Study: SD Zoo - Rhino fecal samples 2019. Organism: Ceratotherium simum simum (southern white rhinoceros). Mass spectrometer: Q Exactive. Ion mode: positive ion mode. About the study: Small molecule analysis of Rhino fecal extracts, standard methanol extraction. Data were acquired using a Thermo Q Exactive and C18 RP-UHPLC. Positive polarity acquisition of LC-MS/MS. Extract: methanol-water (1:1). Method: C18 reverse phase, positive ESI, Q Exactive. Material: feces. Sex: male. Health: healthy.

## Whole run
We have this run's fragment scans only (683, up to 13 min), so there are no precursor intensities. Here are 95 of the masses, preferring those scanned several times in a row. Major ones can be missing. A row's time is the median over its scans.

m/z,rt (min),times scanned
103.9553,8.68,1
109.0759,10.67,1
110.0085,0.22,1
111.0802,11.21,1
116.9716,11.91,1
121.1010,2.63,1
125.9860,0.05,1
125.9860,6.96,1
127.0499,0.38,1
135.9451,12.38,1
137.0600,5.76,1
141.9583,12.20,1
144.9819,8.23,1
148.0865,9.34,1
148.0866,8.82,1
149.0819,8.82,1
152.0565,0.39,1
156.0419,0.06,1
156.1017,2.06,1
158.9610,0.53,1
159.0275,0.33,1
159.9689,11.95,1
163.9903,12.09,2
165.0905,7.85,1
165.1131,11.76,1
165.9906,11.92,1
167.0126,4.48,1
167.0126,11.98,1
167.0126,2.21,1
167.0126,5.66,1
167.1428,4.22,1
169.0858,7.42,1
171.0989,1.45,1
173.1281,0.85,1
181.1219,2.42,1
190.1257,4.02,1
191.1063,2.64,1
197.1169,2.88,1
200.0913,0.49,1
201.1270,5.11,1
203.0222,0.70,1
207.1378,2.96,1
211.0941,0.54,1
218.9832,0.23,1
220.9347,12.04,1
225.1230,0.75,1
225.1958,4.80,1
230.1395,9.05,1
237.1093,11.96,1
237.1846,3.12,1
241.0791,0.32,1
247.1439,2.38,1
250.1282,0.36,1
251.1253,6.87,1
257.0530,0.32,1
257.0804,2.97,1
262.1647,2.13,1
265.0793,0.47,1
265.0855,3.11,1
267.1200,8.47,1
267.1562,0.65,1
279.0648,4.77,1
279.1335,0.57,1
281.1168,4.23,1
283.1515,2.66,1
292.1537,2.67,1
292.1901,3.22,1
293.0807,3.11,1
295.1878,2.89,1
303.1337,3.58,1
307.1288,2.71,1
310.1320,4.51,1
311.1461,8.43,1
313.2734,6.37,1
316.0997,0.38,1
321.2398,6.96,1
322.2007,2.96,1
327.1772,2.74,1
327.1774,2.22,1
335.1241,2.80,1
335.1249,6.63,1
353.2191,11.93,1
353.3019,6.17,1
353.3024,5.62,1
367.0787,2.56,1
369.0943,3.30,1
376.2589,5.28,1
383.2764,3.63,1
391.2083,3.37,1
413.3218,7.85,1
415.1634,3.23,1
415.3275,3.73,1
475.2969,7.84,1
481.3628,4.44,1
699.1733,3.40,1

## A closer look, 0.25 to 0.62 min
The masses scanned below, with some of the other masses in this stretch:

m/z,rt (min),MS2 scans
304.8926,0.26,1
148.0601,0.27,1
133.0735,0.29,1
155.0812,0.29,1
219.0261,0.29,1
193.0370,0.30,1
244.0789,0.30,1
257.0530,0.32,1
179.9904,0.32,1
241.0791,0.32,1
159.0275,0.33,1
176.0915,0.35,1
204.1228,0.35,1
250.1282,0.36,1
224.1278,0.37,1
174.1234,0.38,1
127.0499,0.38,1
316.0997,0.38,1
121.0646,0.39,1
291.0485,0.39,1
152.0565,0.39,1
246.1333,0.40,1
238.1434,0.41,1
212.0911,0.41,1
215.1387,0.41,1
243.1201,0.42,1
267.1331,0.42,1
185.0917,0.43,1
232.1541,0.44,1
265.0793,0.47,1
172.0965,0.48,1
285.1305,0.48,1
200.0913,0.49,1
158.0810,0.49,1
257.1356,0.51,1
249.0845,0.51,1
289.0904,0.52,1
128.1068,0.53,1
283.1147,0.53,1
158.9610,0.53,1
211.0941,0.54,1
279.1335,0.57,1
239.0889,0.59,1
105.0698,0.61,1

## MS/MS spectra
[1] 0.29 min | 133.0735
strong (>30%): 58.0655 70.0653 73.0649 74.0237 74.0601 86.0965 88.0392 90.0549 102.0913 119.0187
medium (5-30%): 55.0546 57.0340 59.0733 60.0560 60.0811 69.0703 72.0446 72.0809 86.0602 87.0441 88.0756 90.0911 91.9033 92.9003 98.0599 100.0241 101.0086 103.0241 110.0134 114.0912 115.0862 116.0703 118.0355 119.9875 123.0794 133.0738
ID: Losses from the precursor: C2H2O3 to 59.0733. Low-mass fragments fit 116.0703 C5H10NO2+, 90.0549 C3H8NO2+, 88.0756 C4H10NO+, 88.0392 C3H6NO2+, 87.0441 C4H7O2+, 86.0602 C4H8NO+, 74.0601 C3H8NO+, 74.0237 C2H4NO2+, 73.0649 C4H9O+, 72.0809 C4H10N+, 72.0446 C3H6NO+, 70.0653 C4H8N+, 69.0703 C5H9+, 60.0811 C3H10N+, 58.0655 C3H8N+, 55.0546 C4H7+. Formula: undetermined. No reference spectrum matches.

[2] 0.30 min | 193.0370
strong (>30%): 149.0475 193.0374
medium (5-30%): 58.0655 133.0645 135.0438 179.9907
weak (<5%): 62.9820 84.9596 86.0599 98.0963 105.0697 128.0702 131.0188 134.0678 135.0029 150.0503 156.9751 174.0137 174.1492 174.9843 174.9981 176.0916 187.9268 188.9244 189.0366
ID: Ion C7H10KN2O2+, likely [M+K]+ of C7H10N2O2; structure open. This ion alone may not settle the call.
Peak formulas, by exact mass:
  m/z 58.0655 C3H8N+
  m/z 149.0475 C6H10KN2+
  m/z 193.0374 precursor

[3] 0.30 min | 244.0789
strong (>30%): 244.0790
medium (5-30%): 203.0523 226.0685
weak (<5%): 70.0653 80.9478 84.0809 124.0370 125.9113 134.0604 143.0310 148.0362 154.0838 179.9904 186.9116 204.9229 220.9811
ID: Ion C8H15NNaO6+, likely [M+Na]+ of C8H15NO6; structure open. Class: Organooxygen compounds.
Ranked candidates for C8H15NO6 [M+Na]+:
  N#CCC(O)C(O)C(O)C(O)C(O)CO (in silico), p=0.15
  N-Acetyl-D-Mannosamine, CC(=O)NC(C=O)C(O)C(O)C(O)CO, p=0.10
  none of these, p=0.75
Peak formulas, by exact mass:
  m/z 70.0653 C4H8N+
  m/z 84.0809 C5H10N+
  m/z 124.0370 C4H7NNaO2+
  m/z 143.0310 C4H8NaO4+
  m/z 154.0838 C6H13NNaO2+
  m/z 203.0523 C6H12NaO6+
  m/z 226.0685 C8H13NNaO5+
  m/z 244.0790 precursor

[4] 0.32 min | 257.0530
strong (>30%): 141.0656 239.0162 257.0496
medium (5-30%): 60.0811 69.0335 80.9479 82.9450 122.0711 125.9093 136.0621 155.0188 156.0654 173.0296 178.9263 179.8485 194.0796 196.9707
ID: Low-mass fragments fit 136.0621 C5H6N5+, 122.0711 C6H8N3+, 69.0335 C4H5O+, 60.0811 C3H10N+. Formula: undetermined. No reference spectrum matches.

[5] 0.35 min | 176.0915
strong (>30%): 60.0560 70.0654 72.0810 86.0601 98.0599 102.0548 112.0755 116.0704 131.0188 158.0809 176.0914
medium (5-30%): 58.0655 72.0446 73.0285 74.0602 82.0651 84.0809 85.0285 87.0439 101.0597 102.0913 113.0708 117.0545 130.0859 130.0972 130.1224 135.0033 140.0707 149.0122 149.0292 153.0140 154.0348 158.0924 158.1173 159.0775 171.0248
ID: Ion C7H14NO4+, likely [M+H]+ of C7H13NO4; structure open. Class: Carboxylic acids and derivatives.
Ranked candidates for C7H13NO4 [M+H]+:
  Spermidic acid, O=C(O)CCCNCCC(=O)O, p=0.14
  CC(CC(=O)O)NC(C)C(=O)O, p=0.05
  none of these, p=0.81
Peak formulas, by exact mass:
  m/z 58.0655 C3H8N+
  m/z 70.0654 C4H8N+
  m/z 72.0446 C3H6NO+
  m/z 72.0810 C4H10N+
  m/z 73.0285 C3H5O2+
  m/z 74.0602 C3H8NO+
  m/z 82.0651 C5H8N+
  m/z 84.0809 C5H10N+
  m/z 85.0285 C4H5O2+
  m/z 86.0601 C4H8NO+
  m/z 87.0439 C4H7O2+
  m/z 98.0599 C5H8NO+
  m/z 101.0597 C5H9O2+
  m/z 102.0548 C4H8NO2+
  m/z 102.0913 C5H12NO+
  m/z 112.0755 C6H10NO+
  m/z 116.0704 C5H10NO2+
  m/z 117.0545 C5H9O3+
  m/z 130.0859 C6H12NO2+
  m/z 140.0707 C7H10NO2+
  m/z 158.0809 C7H12NO3+
  m/z 176.0914 precursor

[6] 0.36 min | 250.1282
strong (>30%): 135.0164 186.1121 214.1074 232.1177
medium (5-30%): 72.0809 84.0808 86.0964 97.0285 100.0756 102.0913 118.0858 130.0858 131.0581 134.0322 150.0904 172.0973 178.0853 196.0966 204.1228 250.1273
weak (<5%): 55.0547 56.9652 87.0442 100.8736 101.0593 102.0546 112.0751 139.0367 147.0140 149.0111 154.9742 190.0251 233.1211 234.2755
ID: Ion C10H20NO6+, likely [M+H]+ of C10H19NO6; structure open.
Ranked candidates for C10H19NO6 [M+H]+:
  CC(C)C(NCC1(O)OCC(O)C1O)C(=O)O (in silico), p=0.12
  CC(C)C(NCC(=O)C(O)C(O)CO)C(=O)O, p=0.08
  none of these, p=0.80
Peak formulas, by exact mass:
  m/z 55.0547 C4H7+
  m/z 72.0809 C4H10N+
  m/z 84.0808 C5H10N+
  m/z 86.0964 C5H12N+
  m/z 87.0442 C4H7O2+
  m/z 97.0285 C5H5O2+
  m/z 100.0756 C5H10NO+
  m/z 102.0546 C4H8NO2+
  m/z 102.0913 C5H12NO+
  m/z 112.0751 C6H10NO+
  m/z 118.0858 C5H12NO2+
  m/z 130.0858 C6H12NO2+
  m/z 150.0904 C9H12NO+
  m/z 172.0973 C8H14NO3+
  m/z 178.0853 C10H12NO2+
  m/z 186.1121 C9H16NO3+
  m/z 196.0966 C10H14NO3+
  m/z 204.1228 C9H18NO4+
  m/z 214.1074 C10H16NO4+
  m/z 232.1177 C10H18NO5+
  m/z 250.1273 precursor

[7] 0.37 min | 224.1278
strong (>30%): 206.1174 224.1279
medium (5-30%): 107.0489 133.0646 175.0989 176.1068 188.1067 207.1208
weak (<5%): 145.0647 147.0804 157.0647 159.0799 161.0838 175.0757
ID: Ion formula C12H18NO3+; adduct and structure open.
Peak formulas, by exact mass:
  m/z 107.0489 C7H7O+
  m/z 133.0646 C9H9O+
  m/z 176.1068 C11H14NO+
  m/z 188.1067 C12H14NO+
  m/z 206.1174 C12H16NO2+
  m/z 224.1279 precursor

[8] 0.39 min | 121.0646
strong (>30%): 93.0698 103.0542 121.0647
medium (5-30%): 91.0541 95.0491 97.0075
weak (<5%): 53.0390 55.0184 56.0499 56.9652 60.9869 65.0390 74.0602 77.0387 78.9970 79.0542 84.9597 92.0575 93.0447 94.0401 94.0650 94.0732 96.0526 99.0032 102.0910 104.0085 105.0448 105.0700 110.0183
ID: Ion formula C8H9O+; adduct and structure open.
Peak formulas, by exact mass:
  m/z 53.0390 C4H5+
  m/z 65.0390 C5H5+
  m/z 91.0541 C7H7+
  m/z 93.0698 C7H9+
  m/z 95.0491 C6H7O+
  m/z 103.0542 C8H7+
  m/z 121.0647 precursor

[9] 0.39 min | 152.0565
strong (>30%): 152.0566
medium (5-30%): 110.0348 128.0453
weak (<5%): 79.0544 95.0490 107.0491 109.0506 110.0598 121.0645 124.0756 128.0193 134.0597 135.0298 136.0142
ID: Ion formula C5H6N5O+; adduct and structure open. Class: Imidazopyrimidines.
Peak formulas, by exact mass:
  m/z 109.0506 C4H5N4+
  m/z 110.0348 C4H4N3O+
  m/z 135.0298 C5H3N4O+
  m/z 152.0566 precursor

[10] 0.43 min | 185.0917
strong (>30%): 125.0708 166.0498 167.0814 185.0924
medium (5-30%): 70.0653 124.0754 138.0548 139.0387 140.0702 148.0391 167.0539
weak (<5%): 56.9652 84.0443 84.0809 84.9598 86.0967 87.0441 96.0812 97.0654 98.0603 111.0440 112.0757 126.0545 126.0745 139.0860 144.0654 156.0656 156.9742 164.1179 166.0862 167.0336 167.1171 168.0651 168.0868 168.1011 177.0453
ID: Ion C8H13N2O3+, likely [M+H]+ of C8H12N2O3; structure open.
Peak formulas, by exact mass:
  m/z 70.0653 C4H8N+
  m/z 84.0443 C4H6NO+
  m/z 84.0809 C5H10N+
  m/z 96.0812 C6H10N+
  m/z 111.0440 C6H7O2+
  m/z 124.0754 C7H10NO+
  m/z 125.0708 C6H9N2O+
  m/z 138.0548 C7H8NO2+
  m/z 139.0387 C7H7O3+
  m/z 140.0702 C7H10NO2+
  m/z 167.0814 C8H11N2O2+
  m/z 168.0651 C8H10NO3+
  m/z 185.0924 precursor

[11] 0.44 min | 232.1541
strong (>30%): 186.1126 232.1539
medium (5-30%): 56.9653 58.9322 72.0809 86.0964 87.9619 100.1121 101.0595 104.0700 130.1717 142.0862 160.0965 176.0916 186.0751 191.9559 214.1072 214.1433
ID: Best ion formula, uncertain: C11H22NO4+.
Peak formulas, by exact mass:
  m/z 72.0809 C4H10N+
  m/z 86.0964 C5H12N+
  m/z 100.1121 C6H14N+
  m/z 101.0595 C5H9O2+
  m/z 104.0700 C4H10NO2+
  m/z 142.0862 C7H12NO2+
  m/z 160.0965 C7H14NO3+
  m/z 176.0916 C7H14NO4+
  m/z 186.1126 C9H16NO3+
  m/z 214.1433 C11H20NO3+
  m/z 232.1539 precursor

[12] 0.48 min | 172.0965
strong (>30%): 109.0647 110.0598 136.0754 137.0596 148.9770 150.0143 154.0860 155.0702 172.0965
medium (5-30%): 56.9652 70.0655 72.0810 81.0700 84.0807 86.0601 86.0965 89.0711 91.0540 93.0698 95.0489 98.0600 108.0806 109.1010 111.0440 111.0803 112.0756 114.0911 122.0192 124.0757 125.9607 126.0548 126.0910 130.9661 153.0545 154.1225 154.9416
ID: Ion formula C8H14NO3+; adduct and structure open.
Peak formulas, by exact mass:
  m/z 70.0655 C4H8N+
  m/z 72.0810 C4H10N+
  m/z 81.0700 C6H9+
  m/z 84.0807 C5H10N+
  m/z 86.0601 C4H8NO+
  m/z 86.0965 C5H12N+
  m/z 91.0540 C7H7+
  m/z 93.0698 C7H9+
  m/z 95.0489 C6H7O+
  m/z 98.0600 C5H8NO+
  m/z 108.0806 C7H10N+
  m/z 109.0647 C7H9O+
  m/z 110.0598 C6H8NO+
  m/z 111.0440 C6H7O2+
  m/z 111.0803 C7H11O+
  m/z 112.0756 C6H10NO+
  m/z 114.0911 C6H12NO+
  m/z 124.0757 C7H10NO+
  m/z 126.0548 C6H8NO2+
  m/z 126.0910 C7H12NO+
  m/z 136.0754 C8H10NO+
  m/z 137.0596 C8H9O2+
  m/z 154.0860 C8H12NO2+
  m/z 155.0702 C8H11O3+
  m/z 172.0965 precursor

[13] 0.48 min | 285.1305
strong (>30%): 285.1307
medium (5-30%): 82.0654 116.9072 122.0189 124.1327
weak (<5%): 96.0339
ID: Best ion formula, uncertain: C10H17N6O4+. This ion alone may not settle the call.

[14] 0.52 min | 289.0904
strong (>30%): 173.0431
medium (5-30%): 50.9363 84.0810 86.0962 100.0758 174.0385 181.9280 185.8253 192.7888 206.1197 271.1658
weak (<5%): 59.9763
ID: Ion C11H14N4NaO4+, likely [M+Na]+ of C11H14N4O4; structure open.
Peak formulas, by exact mass:
  m/z 84.0810 C5H10N+
  m/z 86.0962 C5H12N+
  m/z 100.0758 C5H10NO+
  m/z 173.0431 C6H6N4NaO+
  m/z 174.0385 C4H6N4O4+•

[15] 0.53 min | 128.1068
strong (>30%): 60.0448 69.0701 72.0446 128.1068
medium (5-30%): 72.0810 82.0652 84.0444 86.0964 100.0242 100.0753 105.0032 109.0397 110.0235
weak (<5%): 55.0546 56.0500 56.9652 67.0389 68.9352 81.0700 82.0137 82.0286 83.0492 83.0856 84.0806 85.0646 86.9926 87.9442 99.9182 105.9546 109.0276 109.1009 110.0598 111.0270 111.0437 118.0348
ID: Ion formula C7H14NO+; adduct and structure open.
Peak formulas, by exact mass:
  m/z 55.0546 C4H7+
  m/z 60.0448 C2H6NO+
  m/z 69.0701 C5H9+
  m/z 72.0446 C3H6NO+
  m/z 72.0810 C4H10N+
  m/z 81.0700 C6H9+
  m/z 82.0652 C5H8N+
  m/z 83.0492 C5H7O+
  m/z 83.0856 C6H11+
  m/z 84.0444 C4H6NO+
  m/z 86.0964 C5H12N+
  m/z 100.0753 C5H10NO+
  m/z 128.1068 precursor

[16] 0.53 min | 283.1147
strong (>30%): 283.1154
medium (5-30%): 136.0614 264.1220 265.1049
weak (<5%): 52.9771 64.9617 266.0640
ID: Losses from the precursor: H2O to 265.1049. Low-mass fragments fit 136.0614 C5H6N5+. Formula: undetermined. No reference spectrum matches.

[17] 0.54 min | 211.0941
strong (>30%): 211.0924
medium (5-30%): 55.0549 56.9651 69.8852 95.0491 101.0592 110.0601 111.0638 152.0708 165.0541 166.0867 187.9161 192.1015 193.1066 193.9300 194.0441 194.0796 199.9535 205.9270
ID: Low-mass fragments fit 152.0708 C8H10NO2+, 101.0592 C5H9O2+. Formula: undetermined. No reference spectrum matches.

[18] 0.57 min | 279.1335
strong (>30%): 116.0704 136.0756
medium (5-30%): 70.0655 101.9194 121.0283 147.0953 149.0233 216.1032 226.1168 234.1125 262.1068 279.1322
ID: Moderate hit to tyrosyl-proline, NC(Cc1ccc(O)cc1)C(=O)N1CCCC1C(=O)O; C14H18N2O4 as [M+H]+. The formula is firmer than the structure. Class: Carboxylic acids and derivatives.
Peak formulas, by exact mass:
  m/z 70.0655 C4H8N+
  m/z 116.0704 C5H10NO2+
  m/z 136.0756 C8H10NO+
  m/z 234.1125 C13H16NO3+
  m/z 262.1068 C14H16NO4+
  m/z 279.1322 precursor

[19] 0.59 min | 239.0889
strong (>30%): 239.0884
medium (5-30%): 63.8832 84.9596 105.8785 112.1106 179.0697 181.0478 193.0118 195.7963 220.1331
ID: Best ion formula, uncertain: C10H16NaO5+. This ion alone may not settle the call.

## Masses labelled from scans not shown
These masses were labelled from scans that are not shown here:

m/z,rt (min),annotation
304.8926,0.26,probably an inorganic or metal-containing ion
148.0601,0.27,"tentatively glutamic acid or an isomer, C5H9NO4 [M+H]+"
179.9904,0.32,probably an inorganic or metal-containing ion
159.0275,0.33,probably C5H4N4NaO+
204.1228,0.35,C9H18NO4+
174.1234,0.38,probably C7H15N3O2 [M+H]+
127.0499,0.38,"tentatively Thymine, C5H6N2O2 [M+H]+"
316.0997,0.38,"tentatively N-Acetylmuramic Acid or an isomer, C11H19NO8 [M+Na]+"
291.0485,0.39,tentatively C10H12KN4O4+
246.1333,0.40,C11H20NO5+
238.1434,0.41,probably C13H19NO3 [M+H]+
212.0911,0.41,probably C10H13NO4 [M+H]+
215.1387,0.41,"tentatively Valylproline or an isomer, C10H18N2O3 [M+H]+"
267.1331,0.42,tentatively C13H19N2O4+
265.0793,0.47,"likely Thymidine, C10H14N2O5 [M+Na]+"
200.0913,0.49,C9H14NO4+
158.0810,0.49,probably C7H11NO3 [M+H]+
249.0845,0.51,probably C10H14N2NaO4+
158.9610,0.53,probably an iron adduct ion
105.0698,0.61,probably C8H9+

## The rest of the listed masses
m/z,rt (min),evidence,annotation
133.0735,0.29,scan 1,unknown
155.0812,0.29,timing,probably [M+H]+ of the molecule that gives 193.0370 (C7H10N2O2)
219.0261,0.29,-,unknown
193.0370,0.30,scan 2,probably C7H10N2O2 [M+K]+
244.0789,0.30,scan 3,probably C8H15NO6 [M+Na]+
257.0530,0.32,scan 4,unknown
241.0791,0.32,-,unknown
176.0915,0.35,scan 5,probably C7H13NO4 [M+H]+
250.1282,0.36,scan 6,probably C10H19NO6 [M+H]+
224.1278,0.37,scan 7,C12H18NO3+
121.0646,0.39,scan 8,C8H9O+
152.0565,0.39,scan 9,C5H6N5O+
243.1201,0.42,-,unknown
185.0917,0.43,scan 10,probably C8H12N2O3 [M+H]+
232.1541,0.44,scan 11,tentatively C11H22NO4+
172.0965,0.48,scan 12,C8H14NO3+
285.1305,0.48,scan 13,tentatively C10H17N6O4+
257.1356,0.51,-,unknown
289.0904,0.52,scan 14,probably C11H14N4O4 [M+Na]+
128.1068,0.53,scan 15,C7H14NO+
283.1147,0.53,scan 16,unknown
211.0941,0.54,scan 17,unknown
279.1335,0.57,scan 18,"tentatively tyrosyl-proline or an isomer, C14H18N2O4 [M+H]+"
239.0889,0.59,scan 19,tentatively C10H16NaO5+

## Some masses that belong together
- At 0.30 min, 2 masses probably come from one molecule, C7H10N2O2: 193.0370 [M+K]+ and 155.0812 [M+H]+.